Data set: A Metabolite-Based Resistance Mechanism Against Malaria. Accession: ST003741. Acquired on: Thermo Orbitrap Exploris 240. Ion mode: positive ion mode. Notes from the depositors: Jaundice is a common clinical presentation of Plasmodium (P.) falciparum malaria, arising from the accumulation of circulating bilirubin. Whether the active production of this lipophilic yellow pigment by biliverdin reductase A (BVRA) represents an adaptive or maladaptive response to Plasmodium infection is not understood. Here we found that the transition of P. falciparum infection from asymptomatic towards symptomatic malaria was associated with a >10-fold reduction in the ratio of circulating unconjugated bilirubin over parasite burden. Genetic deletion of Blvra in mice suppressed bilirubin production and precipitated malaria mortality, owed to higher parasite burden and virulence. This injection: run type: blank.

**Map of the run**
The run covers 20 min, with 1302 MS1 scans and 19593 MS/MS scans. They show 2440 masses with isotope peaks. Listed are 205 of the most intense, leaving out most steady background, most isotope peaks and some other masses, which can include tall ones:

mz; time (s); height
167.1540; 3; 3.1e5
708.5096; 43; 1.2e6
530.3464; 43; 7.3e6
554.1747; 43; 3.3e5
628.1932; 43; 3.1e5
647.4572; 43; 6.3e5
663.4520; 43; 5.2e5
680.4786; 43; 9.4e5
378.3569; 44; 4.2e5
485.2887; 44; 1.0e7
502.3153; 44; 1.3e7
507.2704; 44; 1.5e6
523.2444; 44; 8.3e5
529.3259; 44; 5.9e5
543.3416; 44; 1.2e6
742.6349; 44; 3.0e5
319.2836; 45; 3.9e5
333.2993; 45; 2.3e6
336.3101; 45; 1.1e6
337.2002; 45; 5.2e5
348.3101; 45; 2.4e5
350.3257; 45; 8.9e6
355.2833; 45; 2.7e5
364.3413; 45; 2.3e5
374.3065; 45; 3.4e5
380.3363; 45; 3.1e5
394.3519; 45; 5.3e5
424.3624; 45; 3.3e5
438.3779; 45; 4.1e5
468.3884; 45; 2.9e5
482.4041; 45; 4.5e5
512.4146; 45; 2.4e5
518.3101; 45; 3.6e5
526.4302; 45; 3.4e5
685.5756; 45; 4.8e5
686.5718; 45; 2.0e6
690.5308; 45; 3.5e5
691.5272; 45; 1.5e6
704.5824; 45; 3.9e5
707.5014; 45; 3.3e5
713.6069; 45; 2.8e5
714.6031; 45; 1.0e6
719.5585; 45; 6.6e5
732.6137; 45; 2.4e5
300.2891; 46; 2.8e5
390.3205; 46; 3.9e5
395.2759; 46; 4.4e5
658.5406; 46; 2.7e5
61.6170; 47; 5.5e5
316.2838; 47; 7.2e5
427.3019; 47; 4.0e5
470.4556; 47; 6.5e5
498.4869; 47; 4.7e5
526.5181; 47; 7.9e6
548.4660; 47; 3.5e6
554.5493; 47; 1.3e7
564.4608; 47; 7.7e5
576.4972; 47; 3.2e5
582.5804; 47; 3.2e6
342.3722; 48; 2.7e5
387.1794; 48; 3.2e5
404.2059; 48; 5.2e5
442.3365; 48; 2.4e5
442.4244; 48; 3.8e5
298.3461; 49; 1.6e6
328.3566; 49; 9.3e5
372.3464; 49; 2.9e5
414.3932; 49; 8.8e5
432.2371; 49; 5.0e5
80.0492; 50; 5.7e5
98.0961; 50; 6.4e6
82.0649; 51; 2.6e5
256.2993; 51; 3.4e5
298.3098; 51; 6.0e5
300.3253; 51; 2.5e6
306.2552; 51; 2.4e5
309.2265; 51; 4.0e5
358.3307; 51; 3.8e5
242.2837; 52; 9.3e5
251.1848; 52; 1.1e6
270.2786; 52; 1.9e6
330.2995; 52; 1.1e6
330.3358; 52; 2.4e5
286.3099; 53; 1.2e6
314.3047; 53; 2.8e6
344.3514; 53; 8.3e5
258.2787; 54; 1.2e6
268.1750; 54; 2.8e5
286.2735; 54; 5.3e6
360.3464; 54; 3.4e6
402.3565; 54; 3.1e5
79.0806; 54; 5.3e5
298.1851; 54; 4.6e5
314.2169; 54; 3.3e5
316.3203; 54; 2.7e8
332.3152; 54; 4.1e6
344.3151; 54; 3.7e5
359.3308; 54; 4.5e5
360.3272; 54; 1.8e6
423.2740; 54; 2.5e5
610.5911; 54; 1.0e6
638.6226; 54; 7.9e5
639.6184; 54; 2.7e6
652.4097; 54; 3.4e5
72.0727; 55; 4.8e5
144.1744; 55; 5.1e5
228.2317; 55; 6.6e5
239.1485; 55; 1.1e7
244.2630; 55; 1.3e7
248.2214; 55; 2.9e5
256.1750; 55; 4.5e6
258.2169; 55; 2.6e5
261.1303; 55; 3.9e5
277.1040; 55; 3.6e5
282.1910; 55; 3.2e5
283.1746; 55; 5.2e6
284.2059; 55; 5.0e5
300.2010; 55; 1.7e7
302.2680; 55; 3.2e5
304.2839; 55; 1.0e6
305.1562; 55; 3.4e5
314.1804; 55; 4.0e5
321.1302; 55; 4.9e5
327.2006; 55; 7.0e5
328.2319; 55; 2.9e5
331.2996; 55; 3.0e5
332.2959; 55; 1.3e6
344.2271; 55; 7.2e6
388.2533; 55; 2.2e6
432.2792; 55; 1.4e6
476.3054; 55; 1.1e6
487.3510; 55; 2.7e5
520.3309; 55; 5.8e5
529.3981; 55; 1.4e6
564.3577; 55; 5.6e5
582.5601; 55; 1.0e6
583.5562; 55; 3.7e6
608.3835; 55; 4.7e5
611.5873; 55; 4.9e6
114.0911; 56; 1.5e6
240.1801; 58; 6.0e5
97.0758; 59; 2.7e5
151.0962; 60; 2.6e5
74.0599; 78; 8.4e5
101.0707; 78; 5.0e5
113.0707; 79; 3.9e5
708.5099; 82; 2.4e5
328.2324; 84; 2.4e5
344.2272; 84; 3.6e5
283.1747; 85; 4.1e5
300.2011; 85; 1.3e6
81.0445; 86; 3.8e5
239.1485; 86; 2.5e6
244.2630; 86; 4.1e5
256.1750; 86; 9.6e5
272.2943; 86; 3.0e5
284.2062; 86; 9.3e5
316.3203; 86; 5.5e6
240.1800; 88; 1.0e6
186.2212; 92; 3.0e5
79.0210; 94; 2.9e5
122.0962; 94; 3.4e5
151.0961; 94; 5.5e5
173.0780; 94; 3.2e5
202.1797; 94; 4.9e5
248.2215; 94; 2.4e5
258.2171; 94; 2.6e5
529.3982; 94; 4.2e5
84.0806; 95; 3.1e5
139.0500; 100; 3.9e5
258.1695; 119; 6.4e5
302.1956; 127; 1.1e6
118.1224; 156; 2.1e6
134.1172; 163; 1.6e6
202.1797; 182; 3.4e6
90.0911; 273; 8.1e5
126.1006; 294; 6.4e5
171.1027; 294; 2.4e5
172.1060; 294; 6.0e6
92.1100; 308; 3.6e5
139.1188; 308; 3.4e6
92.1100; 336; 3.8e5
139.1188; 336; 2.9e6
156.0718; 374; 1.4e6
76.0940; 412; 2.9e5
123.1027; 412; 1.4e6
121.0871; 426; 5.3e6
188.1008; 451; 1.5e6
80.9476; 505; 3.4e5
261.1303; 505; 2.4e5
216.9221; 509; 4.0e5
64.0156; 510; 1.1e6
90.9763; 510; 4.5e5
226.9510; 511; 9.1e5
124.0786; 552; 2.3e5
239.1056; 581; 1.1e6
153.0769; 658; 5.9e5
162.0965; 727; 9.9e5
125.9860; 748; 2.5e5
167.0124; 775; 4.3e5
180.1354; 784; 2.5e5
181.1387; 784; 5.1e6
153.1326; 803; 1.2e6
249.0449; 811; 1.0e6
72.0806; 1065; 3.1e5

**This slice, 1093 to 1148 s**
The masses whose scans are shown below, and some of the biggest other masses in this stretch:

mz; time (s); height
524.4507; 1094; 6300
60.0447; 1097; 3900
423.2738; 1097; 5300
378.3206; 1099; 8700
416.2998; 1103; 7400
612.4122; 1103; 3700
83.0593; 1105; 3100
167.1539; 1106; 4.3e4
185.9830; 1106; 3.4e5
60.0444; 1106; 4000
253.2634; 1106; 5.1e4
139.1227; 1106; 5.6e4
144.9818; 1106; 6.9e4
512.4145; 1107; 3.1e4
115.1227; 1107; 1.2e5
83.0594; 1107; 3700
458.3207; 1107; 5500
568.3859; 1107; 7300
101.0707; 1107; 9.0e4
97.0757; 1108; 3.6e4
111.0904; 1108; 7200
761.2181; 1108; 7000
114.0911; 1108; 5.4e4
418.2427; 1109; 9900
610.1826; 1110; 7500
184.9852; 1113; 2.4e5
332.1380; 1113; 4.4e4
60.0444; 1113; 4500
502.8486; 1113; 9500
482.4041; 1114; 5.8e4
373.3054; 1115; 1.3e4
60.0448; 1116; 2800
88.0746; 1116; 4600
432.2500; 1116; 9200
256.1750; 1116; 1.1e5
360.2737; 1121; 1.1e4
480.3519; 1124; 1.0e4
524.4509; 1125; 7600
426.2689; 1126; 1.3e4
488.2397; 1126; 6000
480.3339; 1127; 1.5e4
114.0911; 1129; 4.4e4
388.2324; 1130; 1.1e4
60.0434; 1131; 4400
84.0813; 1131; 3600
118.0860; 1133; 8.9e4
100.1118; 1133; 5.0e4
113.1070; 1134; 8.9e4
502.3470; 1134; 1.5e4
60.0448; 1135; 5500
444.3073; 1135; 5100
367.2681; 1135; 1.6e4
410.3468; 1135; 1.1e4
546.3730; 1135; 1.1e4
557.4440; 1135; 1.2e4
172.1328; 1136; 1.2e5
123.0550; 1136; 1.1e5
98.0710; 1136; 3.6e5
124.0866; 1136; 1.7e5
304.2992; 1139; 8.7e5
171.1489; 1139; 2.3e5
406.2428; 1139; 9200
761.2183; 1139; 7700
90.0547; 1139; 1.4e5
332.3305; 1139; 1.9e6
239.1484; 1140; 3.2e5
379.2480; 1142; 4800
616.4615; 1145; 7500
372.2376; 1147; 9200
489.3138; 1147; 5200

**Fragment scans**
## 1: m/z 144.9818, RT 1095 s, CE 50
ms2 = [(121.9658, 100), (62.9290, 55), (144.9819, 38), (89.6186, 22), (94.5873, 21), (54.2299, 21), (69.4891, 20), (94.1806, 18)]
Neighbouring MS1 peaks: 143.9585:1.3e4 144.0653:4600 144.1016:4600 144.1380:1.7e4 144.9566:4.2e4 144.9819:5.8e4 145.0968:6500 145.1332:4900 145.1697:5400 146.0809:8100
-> Likely inorganic or metal-containing ion. Estimated probability 0.80. The spectrum may be mixed.

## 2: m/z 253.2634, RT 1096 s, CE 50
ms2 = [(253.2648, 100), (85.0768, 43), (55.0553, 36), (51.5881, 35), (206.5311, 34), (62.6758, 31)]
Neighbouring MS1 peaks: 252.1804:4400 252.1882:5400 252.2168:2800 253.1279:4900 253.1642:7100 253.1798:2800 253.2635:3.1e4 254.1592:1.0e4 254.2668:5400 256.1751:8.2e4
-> Best ion formula, uncertain: C16H33N2+. A better scan would help confirm this.

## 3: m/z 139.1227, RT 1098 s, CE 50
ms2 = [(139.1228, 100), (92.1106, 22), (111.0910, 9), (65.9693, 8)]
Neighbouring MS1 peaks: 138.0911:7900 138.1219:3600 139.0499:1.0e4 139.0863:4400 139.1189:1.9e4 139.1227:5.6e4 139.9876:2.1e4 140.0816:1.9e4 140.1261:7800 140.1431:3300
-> The ion is C8H15N2+. A better scan would help confirm this.

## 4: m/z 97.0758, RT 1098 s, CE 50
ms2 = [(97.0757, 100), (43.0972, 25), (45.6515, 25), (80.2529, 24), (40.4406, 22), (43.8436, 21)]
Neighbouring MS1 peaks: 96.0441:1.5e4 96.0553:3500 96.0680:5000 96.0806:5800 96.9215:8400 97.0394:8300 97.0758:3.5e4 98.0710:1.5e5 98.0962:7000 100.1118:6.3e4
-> The ion is C5H9N2+. A better scan would help confirm this. Some main peaks are unassigned, so the spectrum may be mixed.

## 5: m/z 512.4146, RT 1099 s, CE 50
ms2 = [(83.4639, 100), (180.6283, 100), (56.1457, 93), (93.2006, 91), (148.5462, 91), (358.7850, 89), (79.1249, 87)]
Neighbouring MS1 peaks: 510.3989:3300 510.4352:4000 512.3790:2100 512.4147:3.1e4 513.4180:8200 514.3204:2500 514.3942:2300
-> Best ion formula, uncertain: C26H58NO8+. A better scan would help confirm this. Some main peaks are unassigned, so the spectrum may be mixed.

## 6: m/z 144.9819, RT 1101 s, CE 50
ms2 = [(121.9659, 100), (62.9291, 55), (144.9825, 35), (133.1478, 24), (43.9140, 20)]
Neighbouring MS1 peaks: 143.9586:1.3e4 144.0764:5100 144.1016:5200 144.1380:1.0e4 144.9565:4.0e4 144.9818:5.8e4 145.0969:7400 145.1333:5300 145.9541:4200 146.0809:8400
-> Likely inorganic or metal-containing ion. Estimated probability 0.65. The spectrum may be mixed.

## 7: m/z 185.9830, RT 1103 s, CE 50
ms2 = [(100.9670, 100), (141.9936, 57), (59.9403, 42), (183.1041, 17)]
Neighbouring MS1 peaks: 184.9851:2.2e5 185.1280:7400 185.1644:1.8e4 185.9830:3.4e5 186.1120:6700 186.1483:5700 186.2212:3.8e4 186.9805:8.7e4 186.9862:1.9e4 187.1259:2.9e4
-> Likely inorganic or metal-containing ion. A better scan would help confirm this. Estimated probability 0.78.

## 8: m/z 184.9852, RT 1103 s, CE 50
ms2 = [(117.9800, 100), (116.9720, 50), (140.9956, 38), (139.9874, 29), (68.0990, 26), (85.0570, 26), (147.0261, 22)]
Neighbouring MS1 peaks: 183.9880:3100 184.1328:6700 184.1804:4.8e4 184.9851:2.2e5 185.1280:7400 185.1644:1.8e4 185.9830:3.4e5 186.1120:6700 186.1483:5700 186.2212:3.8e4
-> Likely inorganic or metal-containing ion. Estimated probability 0.80.

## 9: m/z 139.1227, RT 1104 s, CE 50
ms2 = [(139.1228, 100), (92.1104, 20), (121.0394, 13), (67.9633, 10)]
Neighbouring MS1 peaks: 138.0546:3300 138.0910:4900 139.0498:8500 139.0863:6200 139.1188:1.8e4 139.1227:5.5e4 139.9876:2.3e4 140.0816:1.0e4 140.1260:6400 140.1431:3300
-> The ion is C8H15N2+. A better scan would help confirm this.

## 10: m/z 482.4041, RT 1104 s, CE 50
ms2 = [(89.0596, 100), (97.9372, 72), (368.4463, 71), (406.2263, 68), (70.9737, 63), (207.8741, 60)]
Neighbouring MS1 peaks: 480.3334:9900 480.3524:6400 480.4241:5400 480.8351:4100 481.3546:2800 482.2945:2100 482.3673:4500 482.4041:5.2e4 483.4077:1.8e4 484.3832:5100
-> Best ion formula, uncertain: C25H56NO7+. A better scan would help confirm this. Some main peaks are unassigned, so the spectrum may be mixed.

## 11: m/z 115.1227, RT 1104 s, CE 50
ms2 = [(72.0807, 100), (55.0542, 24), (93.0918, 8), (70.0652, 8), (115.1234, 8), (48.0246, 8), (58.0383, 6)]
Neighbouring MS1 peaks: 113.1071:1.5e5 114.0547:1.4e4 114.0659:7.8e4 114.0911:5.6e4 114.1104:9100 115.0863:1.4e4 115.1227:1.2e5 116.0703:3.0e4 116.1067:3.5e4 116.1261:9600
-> Ion C6H15N2+, likely [M+H]+ of C6H14N2; structure open. Estimated probability 0.73.
Candidates for C6H14N2 [M+H]+, with the chance of each: 2,4,5-trimethylimidazolidine, CC1NC(C)C(C)N1 (0.05) | 2-methyl-1,3-diazepane, CC1NCCCCN1 (0.04) | N'-ethenylbutane-1,4-diamine, C=CNCCCCN (0.04) | 2-(aziridin-1-yl)-2-methylpropan-1-amine, CC(C)(CN)N1CC1 (0.03) | something else (0.84)
Peak formulas, by exact mass: 55.0542 C4H7+ | 70.0652 C4H8N+ | 72.0807 C4H10N+ | 115.1234 C6H15N2+ (precursor)

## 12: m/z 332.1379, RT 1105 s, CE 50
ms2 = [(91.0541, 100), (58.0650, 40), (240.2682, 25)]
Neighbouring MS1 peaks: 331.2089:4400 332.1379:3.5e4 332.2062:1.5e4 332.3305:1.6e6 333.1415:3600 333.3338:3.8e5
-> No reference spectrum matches. Formula candidates: C11H28NO6P2+, score 0.19. The spectrum may be mixed.

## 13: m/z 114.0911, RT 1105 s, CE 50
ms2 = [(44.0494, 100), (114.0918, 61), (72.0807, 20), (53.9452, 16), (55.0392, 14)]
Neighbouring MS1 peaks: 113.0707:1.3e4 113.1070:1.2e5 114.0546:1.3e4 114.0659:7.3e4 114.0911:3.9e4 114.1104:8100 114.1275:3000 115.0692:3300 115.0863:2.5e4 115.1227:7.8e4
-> Ion C6H12NO+, likely [M+H]+ of C6H11NO; structure open. Estimated probability 0.71. The spectrum may be mixed.
Candidates for C6H11NO [M+H]+, with the chance of each: 1-(2,3-dimethylaziridin-1-yl)ethanone, CC(=O)N1C(C)C1C (0.17) | 1-(2,2-dimethylaziridin-1-yl)ethanone, CC(=O)N1CC1(C)C (0.09) | N-acetylpyrrolidine, CC(=O)N1CCCC1 (0.04) | something else (0.70)
Peak formulas, by exact mass: 44.0494 C2H6N+ | 72.0807 C4H10N+ | 114.0918 C6H12NO+ (precursor)

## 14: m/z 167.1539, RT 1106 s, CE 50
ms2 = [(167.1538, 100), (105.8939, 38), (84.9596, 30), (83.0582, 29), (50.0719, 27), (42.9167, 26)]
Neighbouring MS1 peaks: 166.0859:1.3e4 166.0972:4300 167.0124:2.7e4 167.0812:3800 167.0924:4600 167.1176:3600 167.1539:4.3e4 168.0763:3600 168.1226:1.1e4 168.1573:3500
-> Best ion formula, uncertain: C10H19N2+. A better scan would help confirm this. Some main peaks are unassigned, so the spectrum may be mixed. The spectrum may be mixed.

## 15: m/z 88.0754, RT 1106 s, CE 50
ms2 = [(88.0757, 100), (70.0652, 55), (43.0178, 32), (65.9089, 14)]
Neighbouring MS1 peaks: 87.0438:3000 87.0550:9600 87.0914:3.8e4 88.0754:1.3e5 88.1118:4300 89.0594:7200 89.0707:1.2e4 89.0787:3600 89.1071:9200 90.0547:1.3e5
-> Ion C4H10NO+, likely [M+H]+ of C4H9NO; structure open. Estimated probability 0.79.
Candidates for C4H9NO [M+H]+, with the chance of each: 2-(1-Aziridinyl)ethanol, OCCN1CC1 (0.23) | 3-aminobut-3-en-2-ol, C=C(N)C(C)O (0.03) | something else (0.74)
Peak formulas, by exact mass: 43.0178 C2H3O+ | 70.0652 C4H8N+ | 88.0757 C4H10NO+ (precursor)

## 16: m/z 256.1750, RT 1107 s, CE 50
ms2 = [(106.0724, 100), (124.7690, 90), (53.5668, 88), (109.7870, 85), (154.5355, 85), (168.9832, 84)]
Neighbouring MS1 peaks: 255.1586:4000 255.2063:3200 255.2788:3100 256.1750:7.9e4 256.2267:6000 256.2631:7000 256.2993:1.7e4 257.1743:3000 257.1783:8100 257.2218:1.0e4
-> Best ion formula, uncertain: C10H26NO6+. This ion alone may not settle the call. Some main peaks are unassigned, so the spectrum may be mixed.

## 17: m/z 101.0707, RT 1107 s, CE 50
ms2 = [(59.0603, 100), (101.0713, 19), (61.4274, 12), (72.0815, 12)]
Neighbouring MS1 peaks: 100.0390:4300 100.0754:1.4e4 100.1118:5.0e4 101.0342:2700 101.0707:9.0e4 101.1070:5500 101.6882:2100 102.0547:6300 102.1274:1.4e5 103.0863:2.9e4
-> The ion is C4H9N2O+. A better scan would help confirm this. Estimated probability 0.97.
Peak formulas, by exact mass: 59.0603 C2H7N2+ | 101.0713 C4H9N2O+ (precursor)

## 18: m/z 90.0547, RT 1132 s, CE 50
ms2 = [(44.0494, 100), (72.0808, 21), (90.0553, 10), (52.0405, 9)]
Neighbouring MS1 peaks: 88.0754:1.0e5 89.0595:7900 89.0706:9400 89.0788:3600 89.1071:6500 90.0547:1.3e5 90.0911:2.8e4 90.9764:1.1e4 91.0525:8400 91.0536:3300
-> The ion is C3H8NO2+. Estimated probability 1.00.
Candidates for C3H7NO2 [M+H]+, with the chance of each: Alanine, CC(N)C(=O)O (0.18) | Sarcosine, CNCC(=O)O (0.03) | something else (0.79)
Peak formulas, by exact mass: 44.0494 C2H6N+ | 90.0553 C3H8NO2+ (precursor)

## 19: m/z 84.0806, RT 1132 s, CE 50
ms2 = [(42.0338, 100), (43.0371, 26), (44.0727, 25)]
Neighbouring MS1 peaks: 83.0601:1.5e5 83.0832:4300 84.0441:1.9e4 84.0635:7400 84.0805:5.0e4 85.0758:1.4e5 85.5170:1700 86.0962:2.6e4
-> The ion is C5H10N+. May be an in-source fragment. Estimated probability 1.00.
Peak formulas, by exact mass: 42.0338 C2H4N+

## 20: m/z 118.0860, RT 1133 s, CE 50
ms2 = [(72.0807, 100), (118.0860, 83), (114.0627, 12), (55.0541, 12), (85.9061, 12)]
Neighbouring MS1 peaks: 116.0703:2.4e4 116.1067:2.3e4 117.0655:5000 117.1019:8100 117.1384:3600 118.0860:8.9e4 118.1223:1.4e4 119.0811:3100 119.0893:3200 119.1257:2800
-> The ion is C5H12NO2+. Estimated probability 1.00. Likely class: Carboxylic acids and derivatives.
Peak formulas, by exact mass: 55.0541 C4H7+ | 72.0807 C4H10N+ | 118.0860 C5H12NO2+ (precursor)

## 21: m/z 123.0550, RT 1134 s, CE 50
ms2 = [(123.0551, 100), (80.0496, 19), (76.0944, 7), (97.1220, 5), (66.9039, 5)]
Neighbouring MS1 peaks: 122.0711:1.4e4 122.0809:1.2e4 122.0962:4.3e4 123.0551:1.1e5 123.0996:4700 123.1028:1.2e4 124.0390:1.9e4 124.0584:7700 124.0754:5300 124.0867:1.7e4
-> The ion is C6H7N2O+. Estimated probability 0.90.
Candidates for C6H6N2O [M+H]+, with the chance of each: Nicotinamide, NC(=O)c1cccnc1 (0.32) | Isonicotinamide, NC(=O)c1ccncc1 (0.09) | 4H-pyrrolo[1,2-e][1,2,5]oxadiazine, C1=NOc2cccn2C1 (0.07) | something else (0.52)
Peak formulas, by exact mass: 80.0496 C5H6N+ | 123.0551 C6H7N2O+ (precursor)

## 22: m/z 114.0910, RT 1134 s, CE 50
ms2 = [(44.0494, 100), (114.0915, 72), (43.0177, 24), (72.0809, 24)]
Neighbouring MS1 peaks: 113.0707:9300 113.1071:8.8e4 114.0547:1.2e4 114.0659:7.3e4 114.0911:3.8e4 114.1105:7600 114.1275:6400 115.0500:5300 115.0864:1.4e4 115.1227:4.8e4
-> The ion is C6H12NO+. Estimated probability 0.97.
Peak formulas, by exact mass: 43.0177 C2H3O+ | 44.0494 C2H6N+ | 72.0809 C4H10N+ | 114.0915 C6H12NO+ (precursor)

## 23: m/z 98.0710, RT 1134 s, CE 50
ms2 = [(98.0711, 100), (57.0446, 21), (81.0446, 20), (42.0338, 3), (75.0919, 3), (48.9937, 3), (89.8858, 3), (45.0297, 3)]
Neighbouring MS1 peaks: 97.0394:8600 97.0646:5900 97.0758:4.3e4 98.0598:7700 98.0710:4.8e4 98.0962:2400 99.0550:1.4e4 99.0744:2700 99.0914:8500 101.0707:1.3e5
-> The ion is C4H8N3+. Estimated probability 0.99.
Peak formulas, by exact mass: 42.0338 C2H4N+ | 57.0446 C2H5N2+ | 81.0446 C4H5N2+ | 98.0711 C4H8N3+ (precursor)

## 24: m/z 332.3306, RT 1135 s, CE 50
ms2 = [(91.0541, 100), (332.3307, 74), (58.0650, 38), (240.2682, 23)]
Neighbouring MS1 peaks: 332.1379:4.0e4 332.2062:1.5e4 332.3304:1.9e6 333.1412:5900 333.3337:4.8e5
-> Benzyl-dimethyl-tetradecylammonium, CCCCCCCCCCCCCC[N+](C)(C)Cc1ccccc1 or a close isomer (C23H42N, [M]+). Estimated probability 0.97. Likely class: Benzene and substituted derivatives.
Peak formulas, by exact mass: 58.0650 C3H8N+ | 91.0541 C7H7+ | 240.2682 C16H34N+ | 332.3307 C23H42N+ (precursor)

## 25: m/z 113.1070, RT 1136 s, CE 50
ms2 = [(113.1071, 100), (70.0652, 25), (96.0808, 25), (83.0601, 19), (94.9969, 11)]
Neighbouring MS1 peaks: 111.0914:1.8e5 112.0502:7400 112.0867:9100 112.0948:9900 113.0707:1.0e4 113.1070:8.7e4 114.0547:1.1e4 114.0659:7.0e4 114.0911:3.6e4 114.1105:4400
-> The ion is C6H13N2+. Estimated probability 1.00.
Peak formulas, by exact mass: 70.0652 C4H8N+ | 83.0601 C4H7N2+ | 96.0808 C6H10N+ | 113.1071 C6H13N2+ (precursor)

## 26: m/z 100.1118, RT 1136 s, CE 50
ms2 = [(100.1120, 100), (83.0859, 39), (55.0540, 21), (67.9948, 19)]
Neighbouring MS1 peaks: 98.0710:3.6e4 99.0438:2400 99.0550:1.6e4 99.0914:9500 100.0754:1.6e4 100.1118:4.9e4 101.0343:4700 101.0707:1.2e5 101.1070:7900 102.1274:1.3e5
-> The ion is C6H14N+. Estimated probability 1.00.
Peak formulas, by exact mass: 55.0540 C4H7+ | 83.0859 C6H11+ | 100.1120 C6H14N+ (precursor)

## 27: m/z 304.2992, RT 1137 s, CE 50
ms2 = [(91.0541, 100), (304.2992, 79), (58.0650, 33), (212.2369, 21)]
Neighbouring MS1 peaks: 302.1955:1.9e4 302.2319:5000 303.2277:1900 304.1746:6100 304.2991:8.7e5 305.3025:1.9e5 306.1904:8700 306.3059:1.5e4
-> Benzododecinium, CCCCCCCCCCCC[N+](C)(C)Cc1ccccc1 or a close isomer (C21H38N, [M]+). Estimated probability 0.97. Likely class: Benzene and substituted derivatives.
Peak formulas, by exact mass: 58.0650 C3H8N+ | 91.0541 C7H7+ | 212.2369 C14H30N+ | 304.2992 C21H38N+ (precursor)

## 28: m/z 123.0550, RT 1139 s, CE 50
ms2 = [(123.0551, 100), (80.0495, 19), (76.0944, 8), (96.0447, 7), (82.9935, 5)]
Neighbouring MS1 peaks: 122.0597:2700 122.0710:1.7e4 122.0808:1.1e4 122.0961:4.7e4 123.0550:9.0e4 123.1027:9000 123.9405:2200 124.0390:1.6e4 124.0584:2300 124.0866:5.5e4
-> Ion C6H7N2O+, likely [M+H]+ of C6H6N2O; structure open. Estimated probability 0.98.
Peak formulas, by exact mass: 80.0495 C5H6N+ | 96.0447 C5H6NO+ | 123.0551 C6H7N2O+ (precursor)

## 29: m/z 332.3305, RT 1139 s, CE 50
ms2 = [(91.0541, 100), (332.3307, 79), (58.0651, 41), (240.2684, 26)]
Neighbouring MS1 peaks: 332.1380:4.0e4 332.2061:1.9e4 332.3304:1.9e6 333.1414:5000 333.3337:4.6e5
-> Benzyl-dimethyl-tetradecylammonium, CCCCCCCCCCCCCC[N+](C)(C)Cc1ccccc1 or a close isomer (C23H42N, [M]+). Estimated probability 0.97. Likely class: Benzene and substituted derivatives.
Peak formulas, by exact mass: 58.0651 C3H8N+ | 91.0541 C7H7+ | 240.2684 C16H34N+ | 332.3307 C23H42N+ (precursor)

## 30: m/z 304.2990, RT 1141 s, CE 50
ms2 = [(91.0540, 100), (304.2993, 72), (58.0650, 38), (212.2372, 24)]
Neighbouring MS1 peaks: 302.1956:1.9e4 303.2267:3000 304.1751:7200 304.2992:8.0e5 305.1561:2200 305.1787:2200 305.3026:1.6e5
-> Benzododecinium, CCCCCCCCCCCC[N+](C)(C)Cc1ccccc1 or a close isomer (C21H38N, [M]+). Estimated probability 0.97. Likely class: Benzene and substituted derivatives.
Peak formulas, by exact mass: 58.0650 C3H8N+ | 91.0540 C7H7+ | 212.2372 C14H30N+ | 304.2993 C21H38N+ (precursor)

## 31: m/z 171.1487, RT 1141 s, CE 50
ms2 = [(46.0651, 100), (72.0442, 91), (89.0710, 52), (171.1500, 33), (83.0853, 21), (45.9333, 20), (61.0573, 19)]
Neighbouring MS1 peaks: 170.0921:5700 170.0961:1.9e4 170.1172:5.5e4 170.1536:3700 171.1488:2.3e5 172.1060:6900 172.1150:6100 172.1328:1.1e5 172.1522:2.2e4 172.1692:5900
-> Best structure, with high confidence: 3-Cyclohexyl-1,1-dimethylurea, CN(C)C(=O)NC1CCCCC1 (C9H18N2O, [M+H]+). Estimated probability 0.90. Likely class: Organic carbonic acids and derivatives.
Candidates for C9H18N2O [M+H]+, with the chance of each: 3-Cyclohexyl-1,1-dimethylurea, CN(C)C(=O)NC1CCCCC1 (0.90) | something else (0.10)
Peak formulas, by exact mass: 46.0651 C2H8N+ | 72.0442 C3H6NO+ | 83.0853 C6H11+ (*C1CCCCC1) | 89.0710 C3H9N2O+ | 171.1500 C9H19N2O+ (precursor)

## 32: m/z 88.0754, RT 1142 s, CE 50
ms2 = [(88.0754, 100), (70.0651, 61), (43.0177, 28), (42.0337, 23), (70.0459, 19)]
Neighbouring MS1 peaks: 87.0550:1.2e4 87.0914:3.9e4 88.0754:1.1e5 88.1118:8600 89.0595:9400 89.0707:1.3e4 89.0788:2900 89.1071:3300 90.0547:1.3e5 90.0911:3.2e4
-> Ion C4H10NO+, likely [M+H]+ of C4H9NO; structure open. Estimated probability 0.91.
Candidates for C4H9NO [M+H]+, with the chance of each: Dimethylacetamide, CC(=O)N(C)C (0.15) | N-ethylacetamide, CCNC(C)=O (0.06) | 2-(1-Aziridinyl)ethanol, OCCN1CC1 (0.04) | something else (0.75)
Peak formulas, by exact mass: 42.0337 C2H4N+ | 43.0177 C2H3O+ | 70.0651 C4H8N+ | 88.0754 C4H10NO+ (precursor)

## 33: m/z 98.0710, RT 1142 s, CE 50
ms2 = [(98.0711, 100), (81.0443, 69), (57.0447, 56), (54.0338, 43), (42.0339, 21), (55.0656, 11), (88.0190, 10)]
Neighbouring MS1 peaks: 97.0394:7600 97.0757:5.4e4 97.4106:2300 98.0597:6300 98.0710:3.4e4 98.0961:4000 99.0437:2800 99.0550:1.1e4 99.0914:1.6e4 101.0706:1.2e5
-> The ion is C4H8N3+. Estimated probability 1.00.
Peak formulas, by exact mass: 42.0339 C2H4N+ | 54.0338 C3H4N+ | 57.0447 C2H5N2+ | 81.0443 C4H5N2+ | 98.0711 C4H8N3+ (precursor)

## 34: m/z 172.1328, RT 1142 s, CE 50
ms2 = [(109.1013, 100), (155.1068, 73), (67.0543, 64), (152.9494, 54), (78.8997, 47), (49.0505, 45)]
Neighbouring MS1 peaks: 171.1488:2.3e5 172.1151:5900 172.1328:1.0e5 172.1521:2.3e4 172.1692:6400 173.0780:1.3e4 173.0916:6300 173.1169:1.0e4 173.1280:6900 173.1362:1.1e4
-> The ion is C9H18NO2+. Estimated probability 0.94.
Peak formulas, by exact mass: 67.0543 C5H7+ | 109.1013 C8H13+ | 155.1068 C9H15O2+

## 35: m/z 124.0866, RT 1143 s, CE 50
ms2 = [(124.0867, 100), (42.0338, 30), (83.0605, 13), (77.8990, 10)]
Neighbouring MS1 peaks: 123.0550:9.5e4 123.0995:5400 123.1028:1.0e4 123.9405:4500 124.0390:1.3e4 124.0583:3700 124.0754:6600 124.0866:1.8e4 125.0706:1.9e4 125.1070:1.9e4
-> The ion is C6H10N3+. Estimated probability 0.98.
Peak formulas, by exact mass: 42.0338 C2H4N+ | 83.0605 C4H7N2+ | 124.0867 C6H10N3+ (precursor)

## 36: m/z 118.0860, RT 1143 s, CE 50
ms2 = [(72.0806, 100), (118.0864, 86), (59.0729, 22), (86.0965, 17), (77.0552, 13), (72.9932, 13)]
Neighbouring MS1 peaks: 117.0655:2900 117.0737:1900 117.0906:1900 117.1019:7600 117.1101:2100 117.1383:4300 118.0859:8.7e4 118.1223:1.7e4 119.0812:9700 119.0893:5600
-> The ion is C5H12NO2+. Estimated probability 1.00. Likely class: Carboxylic acids and derivatives.
Peak formulas, by exact mass: 72.0806 C4H10N+ | 118.0864 C5H12NO2+ (precursor)

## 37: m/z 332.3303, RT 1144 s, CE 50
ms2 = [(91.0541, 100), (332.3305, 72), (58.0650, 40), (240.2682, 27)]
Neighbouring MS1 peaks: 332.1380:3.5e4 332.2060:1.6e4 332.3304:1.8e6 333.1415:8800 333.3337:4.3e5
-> Benzyl-dimethyl-tetradecylammonium, CCCCCCCCCCCCCC[N+](C)(C)Cc1ccccc1 or a close isomer (C23H42N, [M]+). Estimated probability 0.97. Likely class: Benzene and substituted derivatives.
Peak formulas, by exact mass: 58.0650 C3H8N+ | 91.0541 C7H7+ | 240.2682 C16H34N+ | 332.3305 C23H42N+ (precursor)

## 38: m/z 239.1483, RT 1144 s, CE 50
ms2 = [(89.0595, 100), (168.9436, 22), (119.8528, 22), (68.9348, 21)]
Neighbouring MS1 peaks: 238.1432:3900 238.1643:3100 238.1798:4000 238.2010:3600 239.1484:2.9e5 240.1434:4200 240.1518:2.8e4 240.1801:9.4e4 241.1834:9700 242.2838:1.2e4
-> The ion is C10H23O6+. Estimated probability 0.92.
Candidates for C10H22O6 [M+H]+, with the chance of each: pentaethylene glycol, OCCOCCOCCOCCOCCO (0.36) | something else (0.64)
Peak formulas, by exact mass: 89.0595 C4H9O2+

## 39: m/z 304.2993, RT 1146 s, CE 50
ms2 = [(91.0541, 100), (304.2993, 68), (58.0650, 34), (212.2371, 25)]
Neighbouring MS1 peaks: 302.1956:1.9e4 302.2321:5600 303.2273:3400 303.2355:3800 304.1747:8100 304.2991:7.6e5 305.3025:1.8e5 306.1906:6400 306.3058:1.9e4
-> The ion is C21H38N+. Estimated probability 1.00. Likely class: Benzene and substituted derivatives.
Peak formulas, by exact mass: 58.0650 C3H8N+ | 91.0541 C7H7+ | 212.2371 C14H30N+ | 304.2993 C21H38N+ (precursor)

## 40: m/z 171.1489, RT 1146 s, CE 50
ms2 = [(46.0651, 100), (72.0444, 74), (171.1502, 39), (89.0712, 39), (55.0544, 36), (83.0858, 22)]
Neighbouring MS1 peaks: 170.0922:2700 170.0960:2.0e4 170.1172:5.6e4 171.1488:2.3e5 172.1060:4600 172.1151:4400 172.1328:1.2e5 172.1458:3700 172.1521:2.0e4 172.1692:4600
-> Best structure, with high confidence: 3-Cyclohexyl-1,1-dimethylurea, CN(C)C(=O)NC1CCCCC1 (C9H18N2O, [M+H]+). Estimated probability 0.92. Likely class: Organic carbonic acids and derivatives.
Candidates for C9H18N2O [M+H]+, with the chance of each: 3-Cyclohexyl-1,1-dimethylurea, CN(C)C(=O)NC1CCCCC1 (0.92) | something else (0.08)
Peak formulas, by exact mass: 46.0651 C2H8N+ | 55.0544 C4H7+ | 72.0444 C3H6NO+ | 83.0858 C6H11+ (*C1CCCCC1) | 89.0712 C3H9N2O+ | 171.1502 C9H19N2O+ (precursor)

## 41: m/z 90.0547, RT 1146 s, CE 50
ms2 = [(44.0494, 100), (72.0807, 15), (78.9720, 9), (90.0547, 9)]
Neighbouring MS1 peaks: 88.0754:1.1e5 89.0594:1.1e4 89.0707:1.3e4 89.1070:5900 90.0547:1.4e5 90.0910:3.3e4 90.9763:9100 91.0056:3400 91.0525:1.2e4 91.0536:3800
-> The ion is C3H8NO2+. Estimated probability 1.00.
Candidates for C3H7NO2 [M+H]+, with the chance of each: Alanine, CC(N)C(=O)O (0.23) | Sarcosine, CNCC(=O)O (0.03) | something else (0.74)
Peak formulas, by exact mass: 44.0494 C2H6N+ | 90.0547 C3H8NO2+ (precursor)

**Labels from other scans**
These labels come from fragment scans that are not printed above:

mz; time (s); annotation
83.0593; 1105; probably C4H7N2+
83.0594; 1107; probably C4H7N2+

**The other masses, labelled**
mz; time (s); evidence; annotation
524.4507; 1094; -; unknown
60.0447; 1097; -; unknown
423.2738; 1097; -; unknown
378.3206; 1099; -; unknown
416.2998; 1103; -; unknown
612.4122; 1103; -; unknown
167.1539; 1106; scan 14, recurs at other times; tentatively C10H19N2+ (the spectrum may be mixed) (perhaps background, or a peak's tail)
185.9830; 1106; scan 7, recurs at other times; probably an inorganic or metal-containing ion (perhaps background, or a peak's tail)
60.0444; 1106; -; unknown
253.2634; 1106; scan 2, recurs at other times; tentatively C16H33N2+ (perhaps background, or a peak's tail)
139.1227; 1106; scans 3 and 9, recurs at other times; probably C8H15N2+ (perhaps background, or a peak's tail)
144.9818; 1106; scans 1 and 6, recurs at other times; probably an inorganic or metal-containing ion (perhaps background, or a peak's tail)
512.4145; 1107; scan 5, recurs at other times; tentatively C26H58NO8+ (the spectrum may be mixed) (perhaps background, or a peak's tail)
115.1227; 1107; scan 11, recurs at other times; probably C6H14N2 [M+H]+ (perhaps background, or a peak's tail)
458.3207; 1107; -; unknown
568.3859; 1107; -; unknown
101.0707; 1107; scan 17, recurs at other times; probably C4H9N2O+ (perhaps background, or a peak's tail)
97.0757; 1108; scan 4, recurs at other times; probably C5H9N2+ (the spectrum may be mixed) (perhaps background, or a peak's tail)
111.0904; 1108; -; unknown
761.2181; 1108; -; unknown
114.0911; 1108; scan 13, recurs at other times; probably C6H11NO [M+H]+ (the spectrum may be mixed) (perhaps background, or a peak's tail)
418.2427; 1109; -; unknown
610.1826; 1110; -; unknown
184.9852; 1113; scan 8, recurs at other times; probably an inorganic or metal-containing ion (perhaps background, or a peak's tail)
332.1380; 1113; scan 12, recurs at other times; unknown (perhaps background, or a peak's tail)
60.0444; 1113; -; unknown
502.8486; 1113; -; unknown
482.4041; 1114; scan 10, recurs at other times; tentatively C25H56NO7+ (the spectrum may be mixed) (perhaps background, or a peak's tail)
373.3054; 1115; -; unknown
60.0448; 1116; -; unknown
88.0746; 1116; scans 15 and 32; probably C4H9NO [M+H]+
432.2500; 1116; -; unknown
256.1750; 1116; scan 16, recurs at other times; tentatively C10H26NO6+ (the spectrum may be mixed) (perhaps background, or a peak's tail)
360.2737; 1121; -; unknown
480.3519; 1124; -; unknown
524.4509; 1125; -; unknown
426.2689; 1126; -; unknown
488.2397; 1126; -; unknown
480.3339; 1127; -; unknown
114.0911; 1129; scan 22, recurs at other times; C6H12NO+ (perhaps background, or a peak's tail)
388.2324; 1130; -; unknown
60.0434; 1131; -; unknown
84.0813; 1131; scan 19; C5H10N+
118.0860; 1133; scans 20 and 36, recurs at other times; C5H12NO2+ (perhaps background, or a peak's tail)
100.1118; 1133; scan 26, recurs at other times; C6H14N+ (perhaps background, or a peak's tail)
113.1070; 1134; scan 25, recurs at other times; C6H13N2+ (perhaps background, or a peak's tail)
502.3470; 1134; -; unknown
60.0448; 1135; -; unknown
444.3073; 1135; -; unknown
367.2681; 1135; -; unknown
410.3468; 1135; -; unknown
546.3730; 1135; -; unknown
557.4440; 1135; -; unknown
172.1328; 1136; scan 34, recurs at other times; C9H18NO2+ (perhaps background, or a peak's tail)
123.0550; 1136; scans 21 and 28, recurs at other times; probably C6H6N2O [M+H]+ (perhaps background, or a peak's tail)
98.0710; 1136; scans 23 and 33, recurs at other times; C4H8N3+ (perhaps background, or a peak's tail)
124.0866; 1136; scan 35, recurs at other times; C6H10N3+ (perhaps background, or a peak's tail)
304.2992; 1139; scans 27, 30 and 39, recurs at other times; Benzododecinium or an isomer, C21H38N [M]+, usually a lab contaminant (perhaps background, or a peak's tail)
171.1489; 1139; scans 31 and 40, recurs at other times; 3-Cyclohexyl-1,1-dimethylurea, C9H18N2O [M+H]+ (perhaps background, or a peak's tail)
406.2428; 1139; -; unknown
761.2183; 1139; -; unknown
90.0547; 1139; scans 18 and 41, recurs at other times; C3H8NO2+ (perhaps background, or a peak's tail)
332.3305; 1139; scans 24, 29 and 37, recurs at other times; Benzyl-dimethyl-tetradecylammonium or an isomer, C23H42N [M]+, usually a lab contaminant (perhaps background, or a peak's tail)
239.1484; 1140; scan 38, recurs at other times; C10H23O6+ (perhaps background, or a peak's tail)
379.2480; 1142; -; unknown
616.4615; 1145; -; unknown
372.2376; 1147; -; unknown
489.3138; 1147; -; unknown